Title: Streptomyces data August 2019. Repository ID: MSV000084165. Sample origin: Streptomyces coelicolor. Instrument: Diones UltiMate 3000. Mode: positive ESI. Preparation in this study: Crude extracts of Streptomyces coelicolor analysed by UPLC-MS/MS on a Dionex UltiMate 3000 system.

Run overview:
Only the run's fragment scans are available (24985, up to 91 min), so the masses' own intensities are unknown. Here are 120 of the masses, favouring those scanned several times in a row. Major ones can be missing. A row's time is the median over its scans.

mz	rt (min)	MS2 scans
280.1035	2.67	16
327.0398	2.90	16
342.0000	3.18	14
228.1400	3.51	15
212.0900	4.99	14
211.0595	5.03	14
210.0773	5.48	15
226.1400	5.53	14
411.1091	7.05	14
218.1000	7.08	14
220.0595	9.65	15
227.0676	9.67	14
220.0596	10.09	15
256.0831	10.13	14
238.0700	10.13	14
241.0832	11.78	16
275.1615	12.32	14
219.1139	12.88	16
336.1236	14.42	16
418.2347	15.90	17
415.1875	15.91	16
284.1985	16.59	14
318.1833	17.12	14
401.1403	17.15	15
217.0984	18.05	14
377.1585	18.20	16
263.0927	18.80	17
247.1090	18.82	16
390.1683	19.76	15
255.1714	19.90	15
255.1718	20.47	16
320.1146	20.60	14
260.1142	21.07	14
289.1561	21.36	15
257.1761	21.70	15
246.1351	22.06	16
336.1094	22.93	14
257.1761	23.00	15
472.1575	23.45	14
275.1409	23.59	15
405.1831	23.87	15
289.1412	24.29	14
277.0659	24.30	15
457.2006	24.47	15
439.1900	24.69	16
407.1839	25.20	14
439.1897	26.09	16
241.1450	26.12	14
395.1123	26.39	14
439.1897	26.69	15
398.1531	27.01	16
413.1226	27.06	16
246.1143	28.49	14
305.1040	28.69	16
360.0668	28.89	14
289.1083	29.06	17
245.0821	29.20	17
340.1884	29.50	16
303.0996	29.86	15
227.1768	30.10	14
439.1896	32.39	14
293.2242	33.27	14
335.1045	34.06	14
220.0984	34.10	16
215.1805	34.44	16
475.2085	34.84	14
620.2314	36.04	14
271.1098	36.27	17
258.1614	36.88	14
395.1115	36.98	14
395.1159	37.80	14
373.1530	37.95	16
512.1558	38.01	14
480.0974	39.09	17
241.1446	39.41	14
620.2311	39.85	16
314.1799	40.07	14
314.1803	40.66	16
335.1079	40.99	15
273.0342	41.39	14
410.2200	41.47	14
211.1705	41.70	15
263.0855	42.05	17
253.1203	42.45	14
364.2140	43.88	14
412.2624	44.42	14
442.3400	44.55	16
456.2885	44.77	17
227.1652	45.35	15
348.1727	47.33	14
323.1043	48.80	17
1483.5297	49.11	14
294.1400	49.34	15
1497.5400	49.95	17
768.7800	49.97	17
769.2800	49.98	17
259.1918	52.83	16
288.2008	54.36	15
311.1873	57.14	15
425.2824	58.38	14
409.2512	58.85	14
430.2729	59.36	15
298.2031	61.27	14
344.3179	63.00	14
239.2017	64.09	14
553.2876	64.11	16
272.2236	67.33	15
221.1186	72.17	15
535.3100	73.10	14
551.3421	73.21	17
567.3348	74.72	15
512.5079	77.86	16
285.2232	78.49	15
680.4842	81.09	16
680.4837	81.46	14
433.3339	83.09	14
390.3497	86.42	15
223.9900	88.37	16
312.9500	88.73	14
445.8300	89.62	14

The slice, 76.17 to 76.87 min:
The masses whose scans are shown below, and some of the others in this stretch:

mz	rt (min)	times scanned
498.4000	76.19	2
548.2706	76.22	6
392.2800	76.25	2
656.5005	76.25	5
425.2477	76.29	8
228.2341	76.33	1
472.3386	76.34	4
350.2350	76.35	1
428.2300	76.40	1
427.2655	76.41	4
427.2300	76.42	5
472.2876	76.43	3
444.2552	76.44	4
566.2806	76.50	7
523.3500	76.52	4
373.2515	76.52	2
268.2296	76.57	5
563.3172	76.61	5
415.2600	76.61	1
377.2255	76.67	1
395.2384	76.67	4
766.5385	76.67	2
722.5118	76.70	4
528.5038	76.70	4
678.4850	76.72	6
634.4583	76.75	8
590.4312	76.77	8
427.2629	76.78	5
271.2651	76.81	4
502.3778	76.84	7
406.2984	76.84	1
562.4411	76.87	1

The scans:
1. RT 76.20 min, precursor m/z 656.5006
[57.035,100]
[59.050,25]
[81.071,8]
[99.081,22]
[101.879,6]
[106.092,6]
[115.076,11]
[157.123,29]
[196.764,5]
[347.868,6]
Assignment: C33H70NO11+; most likely C33H66O11 as [M+NH4]+. No structure assigned.
Peaks: 157.123: C9H17O2+; 115.076: C6H11O2+; 99.081: C6H11O+; 81.071: C6H9+; 59.050: C3H7O+; 57.035: C3H5O+
Possible structures for C33H66O11 [M+NH4]+ (probability): 0.10 C=CCOCC(C)OCC(C)OCC(C)OCC(C)OCC(C)OCC(C)OCC(C)OCC(C)OCC(C)OCC(C)O (in silico); 0.08 C=CCOC(C)COC(C)COC(C)COC(C)COC(C)COC(C)COC(C)COC(C)COC(C)COC(C)CO (in silico); 0.03 CCC(C)(C)C(=O)OCC(C)OCC(C)OCC(C)OCC(C)OCC(C)OCC(C)OCC(C)OCC(C)OCC(C)O; 0.03 C=CCOCCCOCCCOCCCOCCCOCCCOCCCOCCCOCCCOCCCOCC(C)O; 0.76 something else

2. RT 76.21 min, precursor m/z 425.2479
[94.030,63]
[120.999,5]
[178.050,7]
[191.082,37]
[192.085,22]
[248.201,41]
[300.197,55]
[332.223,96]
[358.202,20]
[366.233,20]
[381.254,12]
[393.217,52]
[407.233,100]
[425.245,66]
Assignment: Composition C25H33N2O4+; not identified further.
Peaks: 425.245: precursor; 407.233: C25H31N2O3+; 393.217: C24H29N2O3+; 381.254: C24H33N2O2+; 366.233: C23H30N2O2+•; 358.202: C21H28NO4+; 332.223: C20H30NO3+; 300.197: C19H26NO2+; 248.201: C16H26NO+; 191.082: C10H11N2O2+; 178.050: C9H8NO3+; 94.030: C5H4NO+

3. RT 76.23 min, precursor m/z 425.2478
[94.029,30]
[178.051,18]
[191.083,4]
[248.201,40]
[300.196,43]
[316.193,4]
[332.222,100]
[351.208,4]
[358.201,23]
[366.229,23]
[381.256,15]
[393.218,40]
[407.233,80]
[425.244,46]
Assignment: Composition C25H33N2O4+; not identified further.
Peaks: 425.244: precursor; 407.233: C25H31N2O3+; 393.218: C24H29N2O3+; 381.256: C24H33N2O2+; 366.229: C23H30N2O2+•; 358.201: C21H28NO4+; 332.222: C20H30NO3+; 300.196: C19H26NO2+; 248.201: C16H26NO+; 191.083: C10H11N2O2+; 178.051: C9H8NO3+; 94.029: C5H4NO+

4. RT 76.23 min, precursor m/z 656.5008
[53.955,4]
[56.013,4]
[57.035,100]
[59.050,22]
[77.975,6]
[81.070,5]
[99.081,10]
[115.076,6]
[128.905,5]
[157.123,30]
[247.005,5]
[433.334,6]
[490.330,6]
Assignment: C33H70NO11+; most likely C33H66O11 as [M+NH4]+. No structure assigned.
Peaks: 157.123: C9H17O2+; 115.076: C6H11O2+; 99.081: C6H11O+; 81.070: C6H9+; 59.050: C3H7O+; 57.035: C3H5O+
Possible structures for C33H66O11 [M+NH4]+ (probability): 0.10 C=CCOCC(C)OCC(C)OCC(C)OCC(C)OCC(C)OCC(C)OCC(C)OCC(C)OCC(C)OCC(C)O (in silico); 0.08 C=CCOC(C)COC(C)COC(C)COC(C)COC(C)COC(C)COC(C)COC(C)COC(C)COC(C)CO (in silico); 0.03 CCC(C)(C)C(=O)OCC(C)OCC(C)OCC(C)OCC(C)OCC(C)OCC(C)OCC(C)OCC(C)OCC(C)O; 0.03 C=CCOCCCOCCCOCCCOCCCOCCCOCCCOCCCOCCCOCCCOCC(C)O; 0.76 something else

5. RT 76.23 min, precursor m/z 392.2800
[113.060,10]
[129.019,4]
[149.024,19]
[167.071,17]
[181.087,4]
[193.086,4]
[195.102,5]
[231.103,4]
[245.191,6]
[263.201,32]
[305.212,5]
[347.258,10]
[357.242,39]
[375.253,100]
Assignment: Losses from the precursor: NH3 to 375.253, H2O + NH3 to 357.242, CH3NO to 347.258. Ranked ion formulas (unconfirmed): C23H38NO4+, score 0.80. If C23H38NO4+: assigned product ions: 375.253 C23H35O4+, 357.242 C23H33O3+, 347.258 C22H35O3+, 305.212 C19H29O3+, 263.201 C17H27O2+, 245.191 C17H25O+, 195.102 C11H15O3+, 193.086 C11H13O3+, 181.087 C10H13O3+, 167.071 C9H11O3+, 149.024 C8H5O3+, 129.019 C5H5O4+, 113.060 C6H9O2+.

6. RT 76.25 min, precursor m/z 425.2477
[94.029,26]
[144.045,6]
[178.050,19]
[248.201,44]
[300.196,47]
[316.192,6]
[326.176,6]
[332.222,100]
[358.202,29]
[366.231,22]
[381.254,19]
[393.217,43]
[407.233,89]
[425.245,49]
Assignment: Composition C25H33N2O4+; not identified further.
Peaks: 425.245: precursor; 407.233: C25H31N2O3+; 393.217: C24H29N2O3+; 381.254: C24H33N2O2+; 366.231: C23H30N2O2+•; 358.202: C21H28NO4+; 332.222: C20H30NO3+; 326.176: C20H24NO3+; 316.192: C19H26NO3+; 300.196: C19H26NO2+; 248.201: C16H26NO+; 178.050: C9H8NO3+; 144.045: C9H6NO+; 94.029: C5H4NO+

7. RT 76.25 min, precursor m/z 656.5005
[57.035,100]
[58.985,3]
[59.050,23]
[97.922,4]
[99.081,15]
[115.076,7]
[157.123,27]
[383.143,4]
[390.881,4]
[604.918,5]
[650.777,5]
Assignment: C33H70NO11+; most likely C33H66O11 as [M+NH4]+. No structure assigned.
Peaks: 157.123: C9H17O2+; 115.076: C6H11O2+; 99.081: C6H11O+; 59.050: C3H7O+; 57.035: C3H5O+
Possible structures for C33H66O11 [M+NH4]+ (probability): 0.10 C=CCOCC(C)OCC(C)OCC(C)OCC(C)OCC(C)OCC(C)OCC(C)OCC(C)OCC(C)OCC(C)O (in silico); 0.08 C=CCOC(C)COC(C)COC(C)COC(C)COC(C)COC(C)COC(C)COC(C)COC(C)COC(C)CO (in silico); 0.03 CCC(C)(C)C(=O)OCC(C)OCC(C)OCC(C)OCC(C)OCC(C)OCC(C)OCC(C)OCC(C)OCC(C)O; 0.03 C=CCOCCCOCCCOCCCOCCCOCCCOCCCOCCCOCCCOCCCOCC(C)O; 0.76 something else

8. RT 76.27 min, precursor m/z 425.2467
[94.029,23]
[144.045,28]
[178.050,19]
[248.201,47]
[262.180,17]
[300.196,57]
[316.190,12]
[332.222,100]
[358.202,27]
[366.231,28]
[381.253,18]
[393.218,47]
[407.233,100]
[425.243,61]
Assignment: Composition C25H33N2O4+; not identified further.
Peaks: 425.243: precursor; 407.233: C25H31N2O3+; 393.218: C24H29N2O3+; 381.253: C24H33N2O2+; 366.231: C23H30N2O2+•; 358.202: C21H28NO4+; 332.222: C20H30NO3+; 316.190: C19H26NO3+; 300.196: C19H26NO2+; 262.180: C16H24NO2+; 248.201: C16H26NO+; 178.050: C9H8NO3+; 144.045: C9H6NO+; 94.029: C5H4NO+

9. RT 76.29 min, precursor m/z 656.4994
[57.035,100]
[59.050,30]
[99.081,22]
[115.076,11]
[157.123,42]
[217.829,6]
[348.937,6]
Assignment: C33H70NO11+; most likely C33H66O11 as [M+NH4]+. No structure assigned. Class: Organooxygen compounds.
Peaks: 157.123: C9H17O2+; 115.076: C6H11O2+; 99.081: C6H11O+; 57.035: C3H5O+
Possible structures for C33H66O11 [M+NH4]+ (probability): 0.10 C=CCOCC(C)OCC(C)OCC(C)OCC(C)OCC(C)OCC(C)OCC(C)OCC(C)OCC(C)OCC(C)O (in silico); 0.08 C=CCOC(C)COC(C)COC(C)COC(C)COC(C)COC(C)COC(C)COC(C)COC(C)COC(C)CO (in silico); 0.03 CCC(C)(C)C(=O)OCC(C)OCC(C)OCC(C)OCC(C)OCC(C)OCC(C)OCC(C)OCC(C)OCC(C)O; 0.03 C=CCOCCCOCCCOCCCOCCCOCCCOCCCOCCCOCCCOCCCOCC(C)O; 0.76 something else

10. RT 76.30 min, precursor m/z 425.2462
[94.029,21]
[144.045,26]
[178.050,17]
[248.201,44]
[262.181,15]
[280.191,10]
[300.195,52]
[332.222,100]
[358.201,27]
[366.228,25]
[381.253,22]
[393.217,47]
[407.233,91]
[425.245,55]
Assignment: Composition C25H33N2O4+; not identified further.
Peaks: 425.245: precursor; 407.233: C25H31N2O3+; 393.217: C24H29N2O3+; 381.253: C24H33N2O2+; 358.201: C21H28NO4+; 332.222: C20H30NO3+; 300.195: C19H26NO2+; 280.191: C16H26NO3+; 262.181: C16H24NO2+; 248.201: C16H26NO+; 178.050: C9H8NO3+; 144.045: C9H6NO+; 94.029: C5H4NO+

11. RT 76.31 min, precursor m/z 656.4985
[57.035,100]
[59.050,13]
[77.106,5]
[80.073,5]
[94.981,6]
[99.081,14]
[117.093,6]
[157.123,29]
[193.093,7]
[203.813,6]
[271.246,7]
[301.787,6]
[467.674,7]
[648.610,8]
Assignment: Fragments with one fitting formula: 99.081 C6H11O+, 59.050 C3H7O+, 57.035 C3H5O+.

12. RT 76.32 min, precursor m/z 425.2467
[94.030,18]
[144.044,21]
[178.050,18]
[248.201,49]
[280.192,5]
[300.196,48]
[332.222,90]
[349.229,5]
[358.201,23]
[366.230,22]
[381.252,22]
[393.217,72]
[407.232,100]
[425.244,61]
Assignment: Composition C25H33N2O4+; not identified further.
Peaks: 425.244: precursor; 407.232: C25H31N2O3+; 393.217: C24H29N2O3+; 366.230: C23H30N2O2+•; 358.201: C21H28NO4+; 349.229: C23H29N2O+; 332.222: C20H30NO3+; 300.196: C19H26NO2+; 280.192: C16H26NO3+; 248.201: C16H26NO+; 178.050: C9H8NO3+; 144.044: C9H6NO+; 94.030: C5H4NO+

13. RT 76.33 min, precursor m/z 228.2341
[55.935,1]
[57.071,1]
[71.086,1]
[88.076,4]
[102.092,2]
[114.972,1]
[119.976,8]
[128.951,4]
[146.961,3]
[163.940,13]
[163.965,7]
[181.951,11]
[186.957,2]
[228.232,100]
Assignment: Composition C14H30NO+; not identified further.

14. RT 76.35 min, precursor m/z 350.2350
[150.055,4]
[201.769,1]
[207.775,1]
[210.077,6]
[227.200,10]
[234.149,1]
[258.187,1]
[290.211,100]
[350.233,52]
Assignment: Composition C20H32NO4+; not identified further.
Peaks: 350.233: precursor; 290.211: C18H28NO2+; 227.200: C14H27O2+; 210.077: C10H12NO4+; 150.055: C8H8NO2+

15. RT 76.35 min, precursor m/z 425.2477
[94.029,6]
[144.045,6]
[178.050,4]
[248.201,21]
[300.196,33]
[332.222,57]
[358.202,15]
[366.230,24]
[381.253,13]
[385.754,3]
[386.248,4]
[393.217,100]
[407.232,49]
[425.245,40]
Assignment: Composition C25H33N2O4+; not identified further.
Peaks: 425.245: precursor; 407.232: C25H31N2O3+; 393.217: C24H29N2O3+; 381.253: C24H33N2O2+; 366.230: C23H30N2O2+•; 358.202: C21H28NO4+; 332.222: C20H30NO3+; 300.196: C19H26NO2+; 248.201: C16H26NO+; 178.050: C9H8NO3+; 144.045: C9H6NO+; 94.029: C5H4NO+

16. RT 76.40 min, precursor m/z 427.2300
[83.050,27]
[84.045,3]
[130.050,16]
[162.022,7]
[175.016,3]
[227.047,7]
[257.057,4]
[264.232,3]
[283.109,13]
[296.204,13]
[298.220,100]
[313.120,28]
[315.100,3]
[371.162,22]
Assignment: Fragments with one fitting formula: 130.050 C5H8NO3+, 83.050 C5H7O+.

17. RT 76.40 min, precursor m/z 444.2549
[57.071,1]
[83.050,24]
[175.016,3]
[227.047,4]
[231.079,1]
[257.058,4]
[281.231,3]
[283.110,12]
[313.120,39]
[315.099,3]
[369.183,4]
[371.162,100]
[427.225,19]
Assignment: C22H39NO6P+; most likely C22H35O6P as [M+NH4]+. No structure assigned.
Peaks: 427.225: C22H36O6P+; 371.162: C18H28O6P+; 313.120: C15H22O5P+; 283.110: C14H20O4P+; 227.047: C10H12O4P+; 83.050: C5H7O+
Possible structures for C22H35O6P [M+NH4]+ (probability): 0.12 CC1(C)OCC2(CO1)COP(=O)(Oc1ccc(C(C)(C)C)cc1C(C)(C)C)OC2 (in silico); 0.88 something else

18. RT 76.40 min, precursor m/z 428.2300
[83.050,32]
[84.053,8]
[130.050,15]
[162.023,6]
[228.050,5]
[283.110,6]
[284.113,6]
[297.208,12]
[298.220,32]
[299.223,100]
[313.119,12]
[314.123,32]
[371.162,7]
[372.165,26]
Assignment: Losses from the precursor: C4H8 to 372.165. Fragments with one fitting formula: 130.050 C5H8NO3+, 83.050 C5H7O+.

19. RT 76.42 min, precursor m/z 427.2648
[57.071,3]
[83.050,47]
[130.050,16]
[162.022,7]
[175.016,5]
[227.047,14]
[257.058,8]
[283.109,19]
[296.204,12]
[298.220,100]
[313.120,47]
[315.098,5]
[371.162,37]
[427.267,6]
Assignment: Losses from the precursor: C5H7NO3 to 298.220. Fragments with one fitting formula: 130.050 C5H8NO3+, 83.050 C5H7O+.

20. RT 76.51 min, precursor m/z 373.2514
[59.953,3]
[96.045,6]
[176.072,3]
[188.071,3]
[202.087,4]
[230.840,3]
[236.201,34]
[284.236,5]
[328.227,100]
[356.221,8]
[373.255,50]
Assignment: Tentative composition C22H33N2O3+.
Peaks: 356.221: C22H30NO3+; 328.227: C21H30NO2+; 284.236: C20H30N+; 236.201: C15H26NO+; 202.087: C12H12NO2+; 96.045: C5H6NO+

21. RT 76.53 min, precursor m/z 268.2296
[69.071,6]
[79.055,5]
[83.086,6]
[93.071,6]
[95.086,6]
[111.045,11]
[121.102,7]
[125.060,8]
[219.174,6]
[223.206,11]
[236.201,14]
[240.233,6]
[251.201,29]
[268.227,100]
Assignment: Composition C16H30NO2+; not identified further.
Peaks: 268.227: precursor; 251.201: C16H27O2+; 240.233: C15H30NO+; 236.201: C15H26NO+; 223.206: C15H27O+; 219.174: C15H23O+; 125.060: C7H9O2+; 121.102: C9H13+; 111.045: C6H7O2+; 95.086: C7H11+; 93.071: C7H9+; 83.086: C6H11+; 79.055: C6H7+; 69.071: C5H9+

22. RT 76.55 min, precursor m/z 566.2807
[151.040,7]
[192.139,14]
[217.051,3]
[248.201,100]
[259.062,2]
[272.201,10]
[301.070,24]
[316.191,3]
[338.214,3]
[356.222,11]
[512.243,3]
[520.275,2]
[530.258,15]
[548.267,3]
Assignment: Tentative composition C32H40NO8+.
Peaks: 530.258: C32H36NO6+; 356.222: C22H30NO3+; 301.070: C16H13O6+; 272.201: C18H26NO+; 248.201: C16H26NO+; 192.139: C12H18NO+; 151.040: C8H7O3+

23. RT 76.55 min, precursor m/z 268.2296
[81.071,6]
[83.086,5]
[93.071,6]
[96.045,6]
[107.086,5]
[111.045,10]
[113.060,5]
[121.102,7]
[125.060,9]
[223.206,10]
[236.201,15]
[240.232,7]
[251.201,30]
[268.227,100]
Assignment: Composition C16H30NO2+; not identified further.
Peaks: 268.227: precursor; 251.201: C16H27O2+; 240.232: C15H30NO+; 236.201: C15H26NO+; 223.206: C15H27O+; 125.060: C7H9O2+; 121.102: C9H13+; 113.060: C6H9O2+; 111.045: C6H7O2+; 107.086: C8H11+; 96.045: C5H6NO+; 93.071: C7H9+; 83.086: C6H11+; 81.071: C6H9+

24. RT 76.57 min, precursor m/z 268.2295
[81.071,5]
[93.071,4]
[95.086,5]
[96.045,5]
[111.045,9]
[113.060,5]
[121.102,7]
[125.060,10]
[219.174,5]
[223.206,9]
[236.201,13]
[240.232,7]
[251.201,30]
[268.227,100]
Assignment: Composition C16H30NO2+; not identified further.
Peaks: 268.227: precursor; 251.201: C16H27O2+; 240.232: C15H30NO+; 236.201: C15H26NO+; 223.206: C15H27O+; 219.174: C15H23O+; 125.060: C7H9O2+; 121.102: C9H13+; 113.060: C6H9O2+; 111.045: C6H7O2+; 96.045: C5H6NO+; 95.086: C7H11+; 93.071: C7H9+; 81.071: C6H9+

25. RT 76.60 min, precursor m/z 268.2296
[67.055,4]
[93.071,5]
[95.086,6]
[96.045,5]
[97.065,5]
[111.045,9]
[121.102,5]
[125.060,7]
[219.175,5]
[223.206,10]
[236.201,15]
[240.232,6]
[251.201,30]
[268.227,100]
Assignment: Composition C16H30NO2+; not identified further.
Peaks: 268.227: precursor; 251.201: C16H27O2+; 240.232: C15H30NO+; 236.201: C15H26NO+; 223.206: C15H27O+; 219.175: C15H23O+; 125.060: C7H9O2+; 121.102: C9H13+; 111.045: C6H7O2+; 97.065: C6H9O+; 96.045: C5H6NO+; 95.086: C7H11+; 93.071: C7H9+; 67.055: C5H7+

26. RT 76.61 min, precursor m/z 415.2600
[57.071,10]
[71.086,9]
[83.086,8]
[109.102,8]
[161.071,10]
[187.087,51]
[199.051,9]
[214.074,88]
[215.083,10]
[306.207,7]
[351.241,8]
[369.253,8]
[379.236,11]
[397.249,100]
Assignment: Losses from the precursor: H2O to 397.249, 2 H2O to 379.236. Ranked ion formulas (unconfirmed): C24H35N2O4+, score 0.85. Top candidate: [M+H]+ of C24H34N2O4. If C24H35N2O4+: assigned ions: 397.249 C24H33N2O3+, 369.253 C23H33N2O2+, 306.207 C18H28NO3+, 215.083 C12H11N2O2+, 199.051 C11H7N2O2+, 187.087 C11H11N2O+, 161.071 C9H9N2O+, 109.102 C8H13+, 83.086 C6H11+, 71.086 C5H11+, 57.071 C4H9+.

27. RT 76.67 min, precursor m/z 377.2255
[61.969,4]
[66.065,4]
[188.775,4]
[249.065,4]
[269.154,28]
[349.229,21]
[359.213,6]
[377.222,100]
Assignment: Tentative composition C24H29N2O2+.
Peaks: 377.222: precursor; 359.213: C24H27N2O+; 349.229: C23H29N2O+; 269.154: C18H21O2+; 249.065: C15H9N2O2+

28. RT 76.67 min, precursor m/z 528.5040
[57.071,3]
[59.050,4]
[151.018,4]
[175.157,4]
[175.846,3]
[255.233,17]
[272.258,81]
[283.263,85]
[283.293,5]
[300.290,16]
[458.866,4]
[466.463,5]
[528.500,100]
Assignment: Tentative composition C32H66NO4+.
Peaks: 528.500: precursor; 466.463: C30H60NO2+; 300.290: C18H38NO2+; 283.263: C18H35O2+; 272.258: C16H34NO2+; 255.233: C16H31O2+
Possible structures for C32H65NO4 [M+H]+ (probability): 0.10 CCCCCCCCCCCCCCCC(=O)OCCN(CCCCCCCCCC)CCOCCO (in silico); 0.90 something else

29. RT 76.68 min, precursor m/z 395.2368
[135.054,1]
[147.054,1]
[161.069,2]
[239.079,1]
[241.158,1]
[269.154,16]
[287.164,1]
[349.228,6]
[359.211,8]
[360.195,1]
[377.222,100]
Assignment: Tentative composition C24H31N2O3+.
Peaks: 377.222: C24H29N2O2+; 359.211: C24H27N2O+; 349.228: C23H29N2O+; 269.154: C18H21O2+

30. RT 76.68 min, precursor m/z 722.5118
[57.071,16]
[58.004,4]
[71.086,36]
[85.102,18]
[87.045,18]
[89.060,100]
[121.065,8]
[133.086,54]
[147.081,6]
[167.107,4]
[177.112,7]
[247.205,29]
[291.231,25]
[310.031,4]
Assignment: [M+NH4]+ of C37H68O12; a weak lead is CCCCCCCCCc1ccc(OCCOCCOCCOCCOCCOCCOCCOCCOCCOCCOCCO)cc1 or something close to it.
Peaks: 247.205: C17H27O+; 177.112: C8H17O4+; 147.081: C10H11O+; 133.086: C6H13O3+; 121.065: C8H9O+; 89.060: C4H9O2+; 87.045: C4H7O2+; 85.102: C6H13+; 71.086: C5H11+; 57.071: C4H9+
Possible structures for C37H68O12 [M+NH4]+ (probability): 0.37 CCCCCCCCCc1ccc(OCCOCCOCCOCCOCCOCCOCCOCCOCCOCCOCCO)cc1; 0.11 CCCCCCC(C)(C)c1ccc(OCCOCCOCCOCCOCCOCCOCCOCCOCCOCCOCCO)cc1; 0.06 CCC(C)CCC(CC)c1ccc(OCCOCCOCCOCCOCCOCCOCCOCCOCCOCCOCCO)cc1; 0.46 something else

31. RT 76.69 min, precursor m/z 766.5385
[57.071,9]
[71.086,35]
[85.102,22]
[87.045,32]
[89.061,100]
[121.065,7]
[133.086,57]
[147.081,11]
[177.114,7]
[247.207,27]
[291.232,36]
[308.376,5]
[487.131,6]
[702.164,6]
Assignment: [M+NH4]+ of C39H72O13; a weak lead is CCCCCCCCCc1ccc(OCCOCCOCCOCCOCCOCCOCCOCCOCCOCCOCCOCCO)cc1 or something close to it.
Peaks: 291.232: C19H31O2+; 247.207: C17H27O+; 177.114: C8H17O4+; 147.081: C10H11O+; 133.086: C6H13O3+; 121.065: C8H9O+; 89.061: C4H9O2+; 87.045: C4H7O2+; 85.102: C6H13+; 71.086: C5H11+; 57.071: C4H9+
Possible structures for C39H72O13 [M+NH4]+ (probability): 0.34 CCCCCCCCCc1ccc(OCCOCCOCCOCCOCCOCCOCCOCCOCCOCCOCCOCCO)cc1; 0.10 CCCCCCC(C)(C)c1ccc(OCCOCCOCCOCCOCCOCCOCCOCCOCCOCCOCCOCCO)cc1; 0.06 CCC(C)CCC(CC)c1ccc(OCCOCCOCCOCCOCCOCCOCCOCCOCCOCCOCCOCCO)cc1; 0.03 CCCCC(CCCC)c1ccc(OCCOCCOCCOCCOCCOCCOCCOCCOCCOCCOCCOCCO)cc1; 0.47 something else

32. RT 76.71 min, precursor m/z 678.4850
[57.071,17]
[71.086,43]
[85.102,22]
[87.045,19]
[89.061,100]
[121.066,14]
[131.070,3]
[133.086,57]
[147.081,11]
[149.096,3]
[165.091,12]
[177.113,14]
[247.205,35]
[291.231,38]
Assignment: C35H68NO11+; most likely C35H64O11 as [M+NH4]+. No structure assigned. Class: Phenol ethers.
Peaks: 291.231: C19H31O2+; 247.205: C17H27O+; 177.113: C8H17O4+; 165.091: C10H13O2+; 147.081: C10H11O+; 133.086: C6H13O3+; 121.066: C8H9O+; 89.061: C4H9O2+; 87.045: C4H7O2+; 85.102: C6H13+; 71.086: C5H11+; 57.071: C4H9+
Possible structures for C35H64O11 [M+NH4]+ (probability): 0.29 CCCCCCCCCc1ccc(OCCOCCOCCOCCOCCOCCOCCOCCOCCOCCO)cc1; 0.14 CCCCCCC(C)(C)c1ccc(OCCOCCOCCOCCOCCOCCOCCOCCOCCOCCO)cc1; 0.06 CC(C)C(C)CC(C)(C)c1ccc(OCCOCCOCCOCCOCCOCCOCCOCCOCCOCCO)cc1; 0.03 CC(C)CCCCCCc1ccc(OCCOCCOCCOCCOCCOCCOCCOCCOCCOCCO)cc1; 0.48 something else

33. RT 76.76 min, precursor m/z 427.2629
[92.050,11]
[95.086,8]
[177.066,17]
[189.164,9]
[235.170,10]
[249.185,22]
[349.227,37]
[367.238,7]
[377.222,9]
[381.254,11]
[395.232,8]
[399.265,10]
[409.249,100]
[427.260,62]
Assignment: Tentative composition C25H35N2O4+.
Peaks: 427.260: precursor; 409.249: C25H33N2O3+; 399.265: C24H35N2O3+; 395.232: C24H31N2O3+; 381.254: C24H33N2O2+; 377.222: C24H29N2O2+; 367.238: C23H31N2O2+; 349.227: C23H29N2O+; 249.185: C16H25O2+; 235.170: C15H23O2+; 189.164: C14H21+; 177.066: C9H9N2O2+; 95.086: C7H11+; 92.050: C6H6N+

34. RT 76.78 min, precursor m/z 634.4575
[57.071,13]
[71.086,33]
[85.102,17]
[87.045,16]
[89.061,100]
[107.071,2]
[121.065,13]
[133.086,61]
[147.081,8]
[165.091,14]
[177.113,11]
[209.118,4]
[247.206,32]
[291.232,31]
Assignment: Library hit: Nonoxynol-9; C33H60O10; [M+NH4]+; CCCCCCCCCc1ccc(OCCOCCOCCOCCOCCOCCOCCOCCOCCO)cc1.
Peaks: 291.232: C19H31O2+ from *CCOCCOc1ccc(CCCCCCCCC)cc1; 247.206: C17H27O+ from *CCOc1ccc(CCCCCCCCC)cc1; 209.118: C12H17O3+; 177.113: C8H17O4+ from *CCOCCOCCOCCO; 165.091: C10H13O2+; 147.081: C10H11O+; 133.086: C6H13O3+ from *CCOCCOCCO; 121.065: C8H9O+; 107.071: C4H11O3+ from *OCCOCCO; 89.061: C4H9O2+ from *CCOCCO; 87.045: C4H7O2+; 85.102: C6H13+ from *CCCCCC; 71.086: C5H11+ from *CCCCC; 57.071: C4H9+ from *CCCC

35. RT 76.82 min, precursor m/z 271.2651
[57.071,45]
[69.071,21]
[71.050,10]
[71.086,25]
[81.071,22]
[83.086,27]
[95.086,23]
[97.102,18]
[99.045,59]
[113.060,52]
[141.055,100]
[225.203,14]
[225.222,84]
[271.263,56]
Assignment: C17H35O2+; most likely C17H34O2 as [M+H]+. No structure assigned.
Peaks: 271.263: precursor; 225.222: C15H29O+; 97.102: C7H13+; 95.086: C7H11+; 83.086: C6H11+; 81.071: C6H9+; 71.086: C5H11+; 71.050: C4H7O+; 69.071: C5H9+; 57.071: C4H9+

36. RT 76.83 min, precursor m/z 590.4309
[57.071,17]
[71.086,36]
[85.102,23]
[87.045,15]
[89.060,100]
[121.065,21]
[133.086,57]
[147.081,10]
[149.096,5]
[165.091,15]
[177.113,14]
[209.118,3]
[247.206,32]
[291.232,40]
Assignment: C31H60NO9+; most likely C31H56O9 as [M+NH4]+. No structure assigned.
Peaks: 291.232: C19H31O2+; 247.206: C17H27O+; 165.091: C10H13O2+; 149.096: C10H13O+; 147.081: C10H11O+; 121.065: C8H9O+; 87.045: C4H7O2+; 85.102: C6H13+; 71.086: C5H11+; 57.071: C4H9+
Possible structures for C31H56O9 [M+NH4]+ (probability): 0.42 CCCCCCCCCc1ccc(OCCOCCOCCOCCOCCOCCOCCOCCO)cc1; 0.07 CCCCCCC(C)(C)c1ccc(OCCOCCOCCOCCOCCOCCOCCOCCO)cc1; 0.03 CCC(C)CCC(CC)c1ccc(OCCOCCOCCOCCOCCOCCOCCOCCO)cc1; 0.48 something else

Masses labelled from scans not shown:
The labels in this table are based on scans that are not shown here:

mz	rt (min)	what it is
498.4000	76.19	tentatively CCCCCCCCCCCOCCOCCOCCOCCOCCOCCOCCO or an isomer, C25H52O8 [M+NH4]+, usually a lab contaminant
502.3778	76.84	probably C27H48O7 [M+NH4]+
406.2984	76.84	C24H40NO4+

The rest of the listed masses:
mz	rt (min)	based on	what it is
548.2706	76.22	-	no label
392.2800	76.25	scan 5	no label
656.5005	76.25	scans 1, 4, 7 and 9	probably C33H66O11 [M+NH4]+
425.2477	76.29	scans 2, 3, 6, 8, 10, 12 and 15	C25H33N2O4+
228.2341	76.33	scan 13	probably C14H30NO+
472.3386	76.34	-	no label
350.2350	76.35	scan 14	C20H32NO4+
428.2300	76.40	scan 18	no label
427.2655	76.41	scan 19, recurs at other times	no label (perhaps background, or a peak's tail)
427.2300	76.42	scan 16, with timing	probably [M+H]+ of the molecule that gives 444.2552 (C22H35O6P)
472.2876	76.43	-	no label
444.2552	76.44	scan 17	probably C22H35O6P [M+NH4]+
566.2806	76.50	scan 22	tentatively C32H40NO8+
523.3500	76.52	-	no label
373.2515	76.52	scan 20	tentatively C22H33N2O3+
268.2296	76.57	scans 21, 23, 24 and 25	C16H30NO2+
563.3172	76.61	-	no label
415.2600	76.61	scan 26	no label
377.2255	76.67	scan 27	tentatively C24H29N2O2+
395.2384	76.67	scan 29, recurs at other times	tentatively C24H31N2O3+ (perhaps background, or a peak's tail)
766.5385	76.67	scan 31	tentatively CCCCCCCCCc1ccc(OCCOCCOCCOCCOCCOCCOCCOCCOCCOCCOCCOCCO)cc1 or an isomer, C39H72O13 [M+NH4]+, usually a lab contaminant
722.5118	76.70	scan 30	tentatively CCCCCCCCCc1ccc(OCCOCCOCCOCCOCCOCCOCCOCCOCCOCCOCCO)cc1 or an isomer, C37H68O12 [M+NH4]+, usually a lab contaminant
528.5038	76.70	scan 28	tentatively C32H66NO4+
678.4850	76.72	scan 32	probably C35H64O11 [M+NH4]+
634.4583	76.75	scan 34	putatively Nonoxynol-9, C33H60O10 [M+NH4]+, usually a lab contaminant
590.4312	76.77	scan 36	probably C31H56O9 [M+NH4]+
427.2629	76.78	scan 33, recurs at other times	tentatively C25H35N2O4+ (perhaps background, or a peak's tail)
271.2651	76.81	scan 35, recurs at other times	probably C17H34O2 [M+H]+ (perhaps background, or a peak's tail)
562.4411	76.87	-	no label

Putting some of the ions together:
- At 76.44 min, 2 masses probably come from one molecule, C22H35O6P: 444.2552 [M+NH4]+ and 427.2300 [M+H]+.